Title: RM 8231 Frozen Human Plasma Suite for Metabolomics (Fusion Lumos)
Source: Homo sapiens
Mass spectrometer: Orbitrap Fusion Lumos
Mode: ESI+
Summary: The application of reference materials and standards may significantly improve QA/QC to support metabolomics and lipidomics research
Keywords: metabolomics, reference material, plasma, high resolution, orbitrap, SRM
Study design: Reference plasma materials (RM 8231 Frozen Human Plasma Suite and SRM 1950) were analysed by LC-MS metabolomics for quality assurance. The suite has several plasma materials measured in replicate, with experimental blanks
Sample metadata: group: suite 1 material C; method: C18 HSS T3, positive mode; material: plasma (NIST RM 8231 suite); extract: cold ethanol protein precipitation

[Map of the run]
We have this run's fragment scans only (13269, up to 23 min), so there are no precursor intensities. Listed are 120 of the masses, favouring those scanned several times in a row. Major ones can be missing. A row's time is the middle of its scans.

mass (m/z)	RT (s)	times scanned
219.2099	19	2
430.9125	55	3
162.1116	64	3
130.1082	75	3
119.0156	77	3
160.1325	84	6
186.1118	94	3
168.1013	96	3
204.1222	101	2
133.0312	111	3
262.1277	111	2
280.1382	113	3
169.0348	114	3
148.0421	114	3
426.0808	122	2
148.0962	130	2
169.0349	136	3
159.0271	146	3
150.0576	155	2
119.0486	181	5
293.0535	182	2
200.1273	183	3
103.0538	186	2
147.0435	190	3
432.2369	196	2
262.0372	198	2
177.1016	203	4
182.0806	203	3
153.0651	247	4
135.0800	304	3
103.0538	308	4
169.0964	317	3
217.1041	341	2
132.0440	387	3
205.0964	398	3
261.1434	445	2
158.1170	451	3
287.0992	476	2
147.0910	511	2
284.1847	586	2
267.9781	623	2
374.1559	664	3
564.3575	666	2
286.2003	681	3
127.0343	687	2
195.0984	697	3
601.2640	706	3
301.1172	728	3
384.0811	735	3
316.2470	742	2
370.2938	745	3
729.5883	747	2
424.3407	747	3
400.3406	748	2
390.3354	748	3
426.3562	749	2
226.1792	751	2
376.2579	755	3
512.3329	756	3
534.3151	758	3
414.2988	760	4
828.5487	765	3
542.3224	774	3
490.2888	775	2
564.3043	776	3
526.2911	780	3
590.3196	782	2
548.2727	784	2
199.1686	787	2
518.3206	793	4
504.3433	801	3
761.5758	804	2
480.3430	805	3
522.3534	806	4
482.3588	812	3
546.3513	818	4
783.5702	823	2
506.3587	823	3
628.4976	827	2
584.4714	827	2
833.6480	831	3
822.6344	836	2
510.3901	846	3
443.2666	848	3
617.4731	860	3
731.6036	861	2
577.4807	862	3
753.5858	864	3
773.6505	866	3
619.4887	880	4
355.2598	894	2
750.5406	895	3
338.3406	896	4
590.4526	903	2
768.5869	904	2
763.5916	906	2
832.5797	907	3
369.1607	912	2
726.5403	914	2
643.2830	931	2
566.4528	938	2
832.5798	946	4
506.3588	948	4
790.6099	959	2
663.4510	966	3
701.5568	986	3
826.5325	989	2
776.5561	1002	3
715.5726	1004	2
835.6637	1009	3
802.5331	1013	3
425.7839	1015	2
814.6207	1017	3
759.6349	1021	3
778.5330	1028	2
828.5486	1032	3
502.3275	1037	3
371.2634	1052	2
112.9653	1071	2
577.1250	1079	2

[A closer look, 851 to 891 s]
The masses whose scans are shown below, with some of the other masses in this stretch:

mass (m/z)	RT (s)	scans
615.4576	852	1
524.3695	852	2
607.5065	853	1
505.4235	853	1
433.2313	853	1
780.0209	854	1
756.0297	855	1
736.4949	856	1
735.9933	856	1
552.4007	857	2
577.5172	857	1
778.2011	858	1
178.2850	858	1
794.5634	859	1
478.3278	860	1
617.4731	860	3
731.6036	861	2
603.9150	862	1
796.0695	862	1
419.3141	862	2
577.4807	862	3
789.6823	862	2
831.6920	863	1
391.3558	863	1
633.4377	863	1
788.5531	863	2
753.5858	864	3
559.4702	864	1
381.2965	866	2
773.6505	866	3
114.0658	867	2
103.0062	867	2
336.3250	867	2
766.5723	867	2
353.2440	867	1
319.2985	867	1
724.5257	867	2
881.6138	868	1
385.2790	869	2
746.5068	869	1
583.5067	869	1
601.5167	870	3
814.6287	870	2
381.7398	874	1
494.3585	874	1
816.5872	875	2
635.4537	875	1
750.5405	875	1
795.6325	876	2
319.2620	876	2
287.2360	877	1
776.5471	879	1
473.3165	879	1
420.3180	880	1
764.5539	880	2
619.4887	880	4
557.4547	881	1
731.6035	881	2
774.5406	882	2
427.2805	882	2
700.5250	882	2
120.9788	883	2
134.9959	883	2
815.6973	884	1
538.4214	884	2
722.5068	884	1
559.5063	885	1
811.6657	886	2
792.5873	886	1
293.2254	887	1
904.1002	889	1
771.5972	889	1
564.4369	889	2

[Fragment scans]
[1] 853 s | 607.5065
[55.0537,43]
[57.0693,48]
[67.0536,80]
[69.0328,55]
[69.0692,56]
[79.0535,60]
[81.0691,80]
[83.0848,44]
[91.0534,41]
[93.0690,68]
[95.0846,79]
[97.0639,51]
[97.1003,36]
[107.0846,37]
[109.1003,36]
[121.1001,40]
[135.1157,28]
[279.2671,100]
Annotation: Tentative composition C41H67O3+.
Peak formulas, by exact mass: 279.2671 = C19H35O+; 135.1157 = C10H15+; 121.1001 = C9H13+; 109.1003 = C8H13+; 107.0846 = C8H11+; 97.1003 = C7H13+; 97.0639 = C6H9O+; 95.0846 = C7H11+; 93.0690 = C7H9+; 91.0534 = C7H7+; 83.0848 = C6H11+; 81.0691 = C6H9+; 79.0535 = C6H7+; 69.0692 = C5H9+; 69.0328 = C4H5O+; 67.0536 = C5H7+; 57.0693 = C4H9+; 55.0537 = C4H7+

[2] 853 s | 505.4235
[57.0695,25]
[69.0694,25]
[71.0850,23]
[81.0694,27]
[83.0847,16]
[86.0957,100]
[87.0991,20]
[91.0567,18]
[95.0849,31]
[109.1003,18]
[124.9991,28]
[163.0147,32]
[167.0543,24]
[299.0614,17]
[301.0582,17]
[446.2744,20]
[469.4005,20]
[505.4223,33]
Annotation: Precursor loses 2 H2O to 469.4005. Small ions: 109.1003 C8H13+, 95.0849 C7H11+, 86.0957 C5H12N+, 83.0847 C6H11+, 81.0694 C6H9+, 71.0850 C5H11+, 69.0694 C5H9+, 57.0695 C4H9+.

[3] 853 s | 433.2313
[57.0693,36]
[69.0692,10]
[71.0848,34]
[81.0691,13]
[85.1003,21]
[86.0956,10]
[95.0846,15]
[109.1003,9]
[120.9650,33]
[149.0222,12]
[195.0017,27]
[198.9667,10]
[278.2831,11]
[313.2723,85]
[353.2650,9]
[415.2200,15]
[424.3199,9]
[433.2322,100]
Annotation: Precursor loses H2O to 415.2200, HPO3 to 353.2650. Small ions: 109.1003 C8H13+, 95.0846 C7H11+, 86.0956 C5H12N+, 85.1003 C6H13+, 81.0691 C6H9+, 71.0848 C5H11+, 69.0692 C5H9+, 57.0693 C4H9+.

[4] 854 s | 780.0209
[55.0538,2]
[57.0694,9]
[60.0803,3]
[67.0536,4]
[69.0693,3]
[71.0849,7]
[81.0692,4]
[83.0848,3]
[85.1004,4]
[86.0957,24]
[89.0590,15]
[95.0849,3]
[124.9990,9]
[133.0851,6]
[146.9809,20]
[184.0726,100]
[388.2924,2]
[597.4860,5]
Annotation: Small ions: 133.0851 C6H13O3+, 89.0590 C4H9O2+, 86.0957 C5H12N+, 71.0849 C5H11+, 57.0694 C4H9+.

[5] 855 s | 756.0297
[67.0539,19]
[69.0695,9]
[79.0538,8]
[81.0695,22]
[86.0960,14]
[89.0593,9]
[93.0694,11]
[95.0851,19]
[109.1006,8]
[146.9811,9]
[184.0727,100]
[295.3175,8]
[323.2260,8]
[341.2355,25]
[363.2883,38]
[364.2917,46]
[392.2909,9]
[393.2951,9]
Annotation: Small ions: 109.1006 C8H13+, 95.0851 C7H11+, 93.0694 C7H9+, 89.0593 C4H9O2+, 86.0960 C5H12N+, 81.0695 C6H9+, 79.0538 C6H7+, 69.0695 C5H9+, 67.0539 C5H7+.

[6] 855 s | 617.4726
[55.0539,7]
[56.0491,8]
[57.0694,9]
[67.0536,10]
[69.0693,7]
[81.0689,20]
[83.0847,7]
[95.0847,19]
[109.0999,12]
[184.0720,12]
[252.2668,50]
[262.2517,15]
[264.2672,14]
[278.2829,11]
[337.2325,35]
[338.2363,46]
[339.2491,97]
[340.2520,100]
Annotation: Tentative composition C36H66NaO6+. This ion alone may not settle the call. Much of the strong signal is not assigned to this ion.

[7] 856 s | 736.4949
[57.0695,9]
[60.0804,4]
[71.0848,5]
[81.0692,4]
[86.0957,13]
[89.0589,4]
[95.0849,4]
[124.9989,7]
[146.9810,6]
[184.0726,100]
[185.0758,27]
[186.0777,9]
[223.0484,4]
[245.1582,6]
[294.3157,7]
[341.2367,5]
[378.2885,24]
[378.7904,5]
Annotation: Small ions: 86.0957 C5H12N+, 71.0848 C5H11+, 57.0695 C4H9+.

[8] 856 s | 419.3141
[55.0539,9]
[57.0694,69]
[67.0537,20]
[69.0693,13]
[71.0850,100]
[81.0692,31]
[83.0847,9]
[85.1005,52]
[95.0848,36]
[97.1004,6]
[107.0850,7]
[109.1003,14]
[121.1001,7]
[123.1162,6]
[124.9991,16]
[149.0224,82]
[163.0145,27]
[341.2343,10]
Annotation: [M+H]+ of C26H42O4; a weak lead is Diisononyl phthalate, CC(C)CCCCCCOC(=O)c1ccccc1C(=O)OCCCCCCC(C)C or something close to it. (p = 0.70). Class: Benzene and substituted derivatives.
Possible structures for C26H42O4 [M+H]+ (probability): Diisononyl phthalate, CC(C)CCCCCCOC(=O)c1ccccc1C(=O)OCCCCCCC(C)C: 39%; Dinonyl phthalate, CCCCCCCCCOC(=O)c1ccccc1C(=O)OCCCCCCCCC: 5%; Bis(3,5,5-trimethylhexyl) phthalate, CC(CCOC(=O)c1ccccc1C(=O)OCCC(C)CC(C)(C)C)CC(C)(C)C: 5%; Maxacalcitol, C=C1C(=CC=C2CCCC3(C)C2CCC3C(C)OCCC(C)(C)O)CC(O)CC1O: 4%; something else: 47%
Peak formulas, by exact mass: 149.0224 = C8H5O3+; 123.1162 = C9H15+; 121.1001 = C9H13+; 109.1003 = C8H13+; 107.0850 = C8H11+; 97.1004 = C7H13+; 95.0848 = C7H11+; 85.1005 = C6H13+; 83.0847 = C6H11+; 81.0692 = C6H9+; 71.0850 = C5H11+; 69.0693 = C5H9+; 67.0537 = C5H7+; 57.0694 = C4H9+; 55.0539 = C4H7+

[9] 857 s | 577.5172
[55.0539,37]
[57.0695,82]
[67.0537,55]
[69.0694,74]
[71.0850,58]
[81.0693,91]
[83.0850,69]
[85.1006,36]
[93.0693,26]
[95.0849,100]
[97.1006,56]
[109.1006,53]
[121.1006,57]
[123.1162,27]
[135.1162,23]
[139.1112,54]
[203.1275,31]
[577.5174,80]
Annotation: Tentative composition C37H69O4+.
Peak formulas, by exact mass: 577.5174 = C37H69O4+ precursor; 139.1112 = C9H15O+; 135.1162 = C10H15+; 123.1162 = C9H15+; 121.1006 = C9H13+; 109.1006 = C8H13+; 97.1006 = C7H13+; 95.0849 = C7H11+; 93.0693 = C7H9+; 85.1006 = C6H13+; 83.0850 = C6H11+; 81.0693 = C6H9+; 71.0850 = C5H11+; 69.0694 = C5H9+; 67.0537 = C5H7+; 57.0695 = C4H9+; 55.0539 = C4H7+

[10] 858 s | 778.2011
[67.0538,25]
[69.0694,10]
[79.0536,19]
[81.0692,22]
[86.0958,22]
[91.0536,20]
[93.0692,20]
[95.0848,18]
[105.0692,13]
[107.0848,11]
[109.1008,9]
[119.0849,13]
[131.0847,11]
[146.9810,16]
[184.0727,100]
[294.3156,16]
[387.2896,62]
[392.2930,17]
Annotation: Small ions: 131.0847 C10H11+, 119.0849 C9H11+, 109.1008 C8H13+, 107.0848 C8H11+, 105.0692 C8H9+, 95.0848 C7H11+, 93.0692 C7H9+, 91.0536 C7H7+, 86.0958 C5H12N+, 81.0692 C6H9+, 79.0536 C6H7+, 69.0694 C5H9+, 67.0538 C5H7+. Often a marker: 91.0536 (benzyl or tropylium); isomers are possible.

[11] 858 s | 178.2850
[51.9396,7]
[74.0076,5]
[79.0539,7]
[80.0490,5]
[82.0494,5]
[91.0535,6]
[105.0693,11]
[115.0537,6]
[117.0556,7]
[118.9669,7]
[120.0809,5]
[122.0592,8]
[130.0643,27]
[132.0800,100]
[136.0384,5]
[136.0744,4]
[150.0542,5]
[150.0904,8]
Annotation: Unknown.

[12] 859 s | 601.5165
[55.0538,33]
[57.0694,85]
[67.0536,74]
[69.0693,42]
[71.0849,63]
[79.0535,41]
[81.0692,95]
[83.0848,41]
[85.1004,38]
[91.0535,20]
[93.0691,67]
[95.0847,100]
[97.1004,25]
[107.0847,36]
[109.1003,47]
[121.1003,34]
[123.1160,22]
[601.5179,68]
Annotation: Ion C39H69O4+, likely [M+H-H2O]+ of C39H70O5; structure open. (p = 0.89). Class: Glycerolipids.
Peak formulas, by exact mass: 601.5179 = C39H69O4+ precursor; 123.1160 = C9H15+; 121.1003 = C9H13+; 109.1003 = C8H13+; 107.0847 = C8H11+; 97.1004 = C7H13+; 95.0847 = C7H11+; 93.0691 = C7H9+; 91.0535 = C7H7+; 85.1004 = C6H13+; 83.0848 = C6H11+; 81.0692 = C6H9+; 79.0535 = C6H7+; 71.0849 = C5H11+; 69.0693 = C5H9+; 67.0536 = C5H7+; 57.0694 = C4H9+; 55.0538 = C4H7+

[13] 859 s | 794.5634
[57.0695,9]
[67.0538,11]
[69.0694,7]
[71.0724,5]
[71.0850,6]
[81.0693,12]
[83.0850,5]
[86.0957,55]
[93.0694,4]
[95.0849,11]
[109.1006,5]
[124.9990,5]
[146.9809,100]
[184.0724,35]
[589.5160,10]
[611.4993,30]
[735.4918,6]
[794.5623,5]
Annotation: Ion C43H82NNaO8P+, likely [M+Na]+ of C43H82NO8P; structure open. (p = 0.81). Class: Glycerophospholipids.
Peak formulas, by exact mass: 794.5623 = C43H82NNaO8P+ precursor; 611.4993 = C40H67O4+; 589.5160 = C38H69O4+; 146.9809 = C2H5NaO4P+; 109.1006 = C8H13+; 95.0849 = C7H11+; 93.0694 = C7H9+; 86.0957 = C5H12N+; 83.0850 = C6H11+; 81.0693 = C6H9+; 71.0850 = C5H11+; 69.0694 = C5H9+; 67.0538 = C5H7+; 57.0695 = C4H9+

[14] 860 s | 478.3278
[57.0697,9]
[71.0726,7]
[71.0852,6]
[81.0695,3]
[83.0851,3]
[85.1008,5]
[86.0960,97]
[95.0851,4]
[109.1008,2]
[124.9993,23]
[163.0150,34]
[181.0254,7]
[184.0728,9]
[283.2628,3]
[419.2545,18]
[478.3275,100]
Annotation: Tentatively the lipid LPC 16:0 (C24H50NO7P, [M+H-H2O]+). (p = 0.56).
Peak formulas, by exact mass: 478.3275 = C24H49NO6P+ precursor; 184.0728 = C5H15NO4P+; 181.0254 = C5H10O5P+; 163.0150 = C5H8O4P+; 124.9993 = C2H6O4P+; 95.0851 = C7H11+; 86.0960 = C5H12N+; 85.1008 = C6H13+; 71.0852 = C5H11+; 57.0697 = C4H9+

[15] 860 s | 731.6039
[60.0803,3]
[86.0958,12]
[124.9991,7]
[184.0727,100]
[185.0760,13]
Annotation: Lipid: SM 36:1;O2 (C41H83N2O6P, [M+H]+). Only the total of carbons and double bonds is known.
Peak formulas, by exact mass: 184.0727 = C5H15NO4P+; 124.9991 = C2H6O4P+; 86.0958 = C5H12N+

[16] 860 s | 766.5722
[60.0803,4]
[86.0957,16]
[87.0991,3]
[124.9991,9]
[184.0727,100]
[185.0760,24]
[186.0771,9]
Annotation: [M+H]+ of PC O-36:5, C44H80NO7P (rule-based lipid annotation).
Peak formulas, by exact mass: 184.0727 = C5H15NO4P+; 124.9991 = C2H6O4P+; 86.0957 = C5H12N+

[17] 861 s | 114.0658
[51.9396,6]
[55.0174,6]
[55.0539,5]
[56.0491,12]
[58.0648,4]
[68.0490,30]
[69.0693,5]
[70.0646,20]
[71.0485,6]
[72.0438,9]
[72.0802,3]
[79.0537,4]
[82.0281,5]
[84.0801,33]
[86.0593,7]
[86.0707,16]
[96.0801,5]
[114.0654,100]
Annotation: Ion C4H8N3O+, likely [M+H]+ of C4H7N3O; structure open.

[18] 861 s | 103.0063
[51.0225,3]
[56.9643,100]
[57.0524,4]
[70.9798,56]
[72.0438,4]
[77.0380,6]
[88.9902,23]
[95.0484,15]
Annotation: Reads as calcium adduct ion (CaC2H7O2+). (p = 0.65)

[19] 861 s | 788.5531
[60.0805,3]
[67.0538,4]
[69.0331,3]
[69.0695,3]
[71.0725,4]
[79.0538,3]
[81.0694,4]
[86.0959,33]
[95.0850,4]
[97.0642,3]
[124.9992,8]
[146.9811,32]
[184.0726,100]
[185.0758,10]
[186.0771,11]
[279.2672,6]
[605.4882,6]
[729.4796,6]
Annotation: Comes out with scan 16, and the two masses fit one molecule, C44H80NO7P, as [M+H]+ there and [M+Na]+ here. The ion is then C44H80NNaO7P+.
Peak formulas, by exact mass: 729.4796 = C41H71NaO7P+; 605.4882 = C41H65O3+; 279.2672 = C19H35O+; 146.9811 = C2H5NaO4P+; 95.0850 = C7H11+; 86.0959 = C5H12N+; 67.0538 = C5H7+

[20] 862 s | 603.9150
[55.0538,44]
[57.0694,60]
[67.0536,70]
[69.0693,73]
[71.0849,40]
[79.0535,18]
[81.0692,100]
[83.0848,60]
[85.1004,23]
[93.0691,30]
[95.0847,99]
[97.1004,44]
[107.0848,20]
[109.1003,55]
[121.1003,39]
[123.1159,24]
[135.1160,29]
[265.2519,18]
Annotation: Small ions: 135.1160 C10H15+, 123.1159 C9H15+, 121.1003 C9H13+, 109.1003 C8H13+, 107.0848 C8H11+, 97.1004 C7H13+, 95.0847 C7H11+, 93.0691 C7H9+, 85.1004 C6H13+, 83.0848 C6H11+, 81.0692 C6H9+, 79.0535 C6H7+, 71.0849 C5H11+, 69.0693 C5H9+, 67.0536 C5H7+, 57.0694 C4H9+, 55.0538 C4H7+.

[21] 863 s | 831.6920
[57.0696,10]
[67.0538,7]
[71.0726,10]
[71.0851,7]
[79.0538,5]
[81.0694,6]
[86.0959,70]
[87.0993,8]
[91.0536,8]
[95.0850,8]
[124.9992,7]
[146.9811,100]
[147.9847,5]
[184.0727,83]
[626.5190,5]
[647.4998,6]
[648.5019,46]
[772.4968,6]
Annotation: Small ions: 95.0850 C7H11+, 91.0536 C7H7+, 86.0959 C5H12N+, 81.0694 C6H9+, 79.0538 C6H7+, 71.0851 C5H11+, 67.0538 C5H7+, 57.0696 C4H9+.

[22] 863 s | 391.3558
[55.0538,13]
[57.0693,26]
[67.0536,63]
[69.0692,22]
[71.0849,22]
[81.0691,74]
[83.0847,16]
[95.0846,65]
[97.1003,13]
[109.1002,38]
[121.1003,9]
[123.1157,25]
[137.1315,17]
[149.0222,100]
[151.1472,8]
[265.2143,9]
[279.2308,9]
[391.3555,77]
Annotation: Ion formula C26H47O2+; adduct and structure open. (p = 0.98). Class: Fatty Acyls.
Peak formulas, by exact mass: 391.3555 = C26H47O2+ precursor; 279.2308 = C18H31O2+; 265.2143 = C17H29O2+; 151.1472 = C11H19+; 137.1315 = C10H17+; 123.1157 = C9H15+; 121.1003 = C9H13+; 109.1002 = C8H13+; 97.1003 = C7H13+; 95.0846 = C7H11+; 83.0847 = C6H11+; 81.0691 = C6H9+; 71.0849 = C5H11+; 69.0692 = C5H9+; 67.0536 = C5H7+; 57.0693 = C4H9+; 55.0538 = C4H7+

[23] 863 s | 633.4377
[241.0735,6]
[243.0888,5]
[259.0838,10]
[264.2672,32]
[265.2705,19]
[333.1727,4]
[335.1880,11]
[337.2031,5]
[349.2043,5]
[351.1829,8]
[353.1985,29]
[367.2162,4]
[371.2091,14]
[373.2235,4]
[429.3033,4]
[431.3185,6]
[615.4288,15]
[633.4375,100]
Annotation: Unknown.

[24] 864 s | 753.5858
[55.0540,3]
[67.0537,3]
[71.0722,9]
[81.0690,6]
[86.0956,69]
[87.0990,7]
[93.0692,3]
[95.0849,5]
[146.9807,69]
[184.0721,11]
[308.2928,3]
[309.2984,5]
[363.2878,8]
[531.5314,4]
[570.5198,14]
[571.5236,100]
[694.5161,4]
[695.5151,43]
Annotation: Appears at about the same time as scan 15, and together they fit one molecule, C41H83N2O6P, as [M+H]+ there and [M+Na]+ here. So this ion is probably C41H83N2NaO6P+.
Peak formulas, by exact mass: 570.5198 = C38H68NO2+; 146.9807 = C2H5NaO4P+; 95.0849 = C7H11+; 86.0956 = C5H12N+; 81.0690 = C6H9+

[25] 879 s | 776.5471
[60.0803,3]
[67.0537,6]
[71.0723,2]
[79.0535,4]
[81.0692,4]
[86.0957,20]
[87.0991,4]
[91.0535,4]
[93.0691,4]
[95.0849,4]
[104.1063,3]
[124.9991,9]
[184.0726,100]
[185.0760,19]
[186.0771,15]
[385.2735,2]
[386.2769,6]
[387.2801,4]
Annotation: Small ions: 86.0957 C5H12N+, 67.0537 C5H7+.

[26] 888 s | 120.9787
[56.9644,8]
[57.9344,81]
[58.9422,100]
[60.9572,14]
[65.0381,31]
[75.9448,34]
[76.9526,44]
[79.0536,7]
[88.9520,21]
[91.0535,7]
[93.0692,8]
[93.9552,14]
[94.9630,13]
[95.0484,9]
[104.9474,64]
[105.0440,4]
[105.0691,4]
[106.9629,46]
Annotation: Reads as inorganic or metal-containing ion. (p = 0.80)

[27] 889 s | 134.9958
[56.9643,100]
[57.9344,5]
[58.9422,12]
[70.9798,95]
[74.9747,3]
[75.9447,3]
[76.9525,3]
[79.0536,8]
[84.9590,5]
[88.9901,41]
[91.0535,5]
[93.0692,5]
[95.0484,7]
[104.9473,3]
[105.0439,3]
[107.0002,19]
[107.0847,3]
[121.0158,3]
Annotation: Reads as calcium adduct ion (CaC2H7O4+). (p = 0.93)

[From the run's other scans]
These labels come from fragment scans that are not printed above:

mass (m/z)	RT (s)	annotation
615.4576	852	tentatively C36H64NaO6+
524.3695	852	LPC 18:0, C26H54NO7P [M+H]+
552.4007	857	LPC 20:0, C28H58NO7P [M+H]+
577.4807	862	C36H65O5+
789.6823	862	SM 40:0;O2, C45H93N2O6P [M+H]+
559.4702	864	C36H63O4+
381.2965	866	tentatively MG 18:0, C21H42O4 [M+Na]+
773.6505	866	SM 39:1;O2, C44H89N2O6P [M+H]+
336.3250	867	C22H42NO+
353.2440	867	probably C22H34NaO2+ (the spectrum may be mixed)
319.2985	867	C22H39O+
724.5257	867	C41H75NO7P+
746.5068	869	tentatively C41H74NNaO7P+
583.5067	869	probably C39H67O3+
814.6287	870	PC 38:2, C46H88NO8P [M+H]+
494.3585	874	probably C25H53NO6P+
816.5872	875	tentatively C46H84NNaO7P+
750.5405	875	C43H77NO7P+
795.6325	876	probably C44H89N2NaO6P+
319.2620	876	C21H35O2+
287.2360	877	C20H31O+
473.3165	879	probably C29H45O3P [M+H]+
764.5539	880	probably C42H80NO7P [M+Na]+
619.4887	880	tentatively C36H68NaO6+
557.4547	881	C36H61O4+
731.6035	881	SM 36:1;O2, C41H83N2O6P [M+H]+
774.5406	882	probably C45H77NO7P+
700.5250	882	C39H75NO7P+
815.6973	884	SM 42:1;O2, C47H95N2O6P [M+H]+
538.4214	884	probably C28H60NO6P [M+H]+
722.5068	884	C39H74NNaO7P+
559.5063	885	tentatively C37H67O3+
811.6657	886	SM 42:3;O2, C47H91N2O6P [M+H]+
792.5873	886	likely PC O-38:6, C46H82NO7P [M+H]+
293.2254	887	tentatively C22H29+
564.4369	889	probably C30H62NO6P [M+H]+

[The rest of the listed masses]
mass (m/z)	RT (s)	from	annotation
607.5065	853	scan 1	tentatively C41H67O3+
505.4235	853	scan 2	unknown
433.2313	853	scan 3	unknown
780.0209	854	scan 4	unknown
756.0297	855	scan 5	unknown
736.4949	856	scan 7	unknown
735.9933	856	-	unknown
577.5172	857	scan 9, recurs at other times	tentatively C37H69O4+ (perhaps background, or a peak's tail)
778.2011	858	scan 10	unknown
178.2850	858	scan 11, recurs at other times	unknown (perhaps background, or a peak's tail)
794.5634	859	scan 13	probably C43H82NO8P [M+Na]+
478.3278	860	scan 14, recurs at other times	tentatively LPC 16:0, C24H50NO7P [M+H-H2O]+ (perhaps background, or a peak's tail)
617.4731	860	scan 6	tentatively C36H66NaO6+ (the spectrum may be mixed)
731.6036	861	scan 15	SM 36:1;O2, C41H83N2O6P [M+H]+
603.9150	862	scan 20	unknown
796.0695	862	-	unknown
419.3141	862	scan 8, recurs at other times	tentatively Diisononyl phthalate or an isomer, C26H42O4 [M+H]+, usually a lab contaminant (perhaps background, or a peak's tail)
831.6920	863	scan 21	unknown
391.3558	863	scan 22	C26H47O2+
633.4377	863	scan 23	unknown
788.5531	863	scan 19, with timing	probably [M+Na]+ of the molecule that gives 766.5723 (PC O-36:5)
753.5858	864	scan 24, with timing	probably [M+Na]+ of the molecule that gives 731.6036 (SM 36:1;O2)
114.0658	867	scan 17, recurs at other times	probably C4H7N3O [M+H]+ (perhaps background, or a peak's tail)
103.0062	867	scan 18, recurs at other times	probably a calcium adduct ion (perhaps background, or a peak's tail)
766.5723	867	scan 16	PC O-36:5, C44H80NO7P [M+H]+
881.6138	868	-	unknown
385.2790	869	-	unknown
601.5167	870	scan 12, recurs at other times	probably C39H70O5 [M+H-H2O]+ (perhaps background, or a peak's tail)
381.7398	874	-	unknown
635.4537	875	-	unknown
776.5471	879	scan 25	unknown
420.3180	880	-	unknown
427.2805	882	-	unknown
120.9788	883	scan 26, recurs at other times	probably an inorganic or metal-containing ion (perhaps background, or a peak's tail)
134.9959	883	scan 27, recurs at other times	probably a calcium adduct ion (perhaps background, or a peak's tail)
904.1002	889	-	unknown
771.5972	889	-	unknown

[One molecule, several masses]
- At 861 s, 2 masses probably come from one molecule, SM 36:1;O2 (C41H83N2O6P): 731.6036 [M+H]+ and 753.5858 [M+Na]+.
- At 867 s, 2 masses probably come from one molecule, PC O-36:5 (C44H80NO7P): 766.5723 [M+H]+ and 788.5531 [M+Na]+.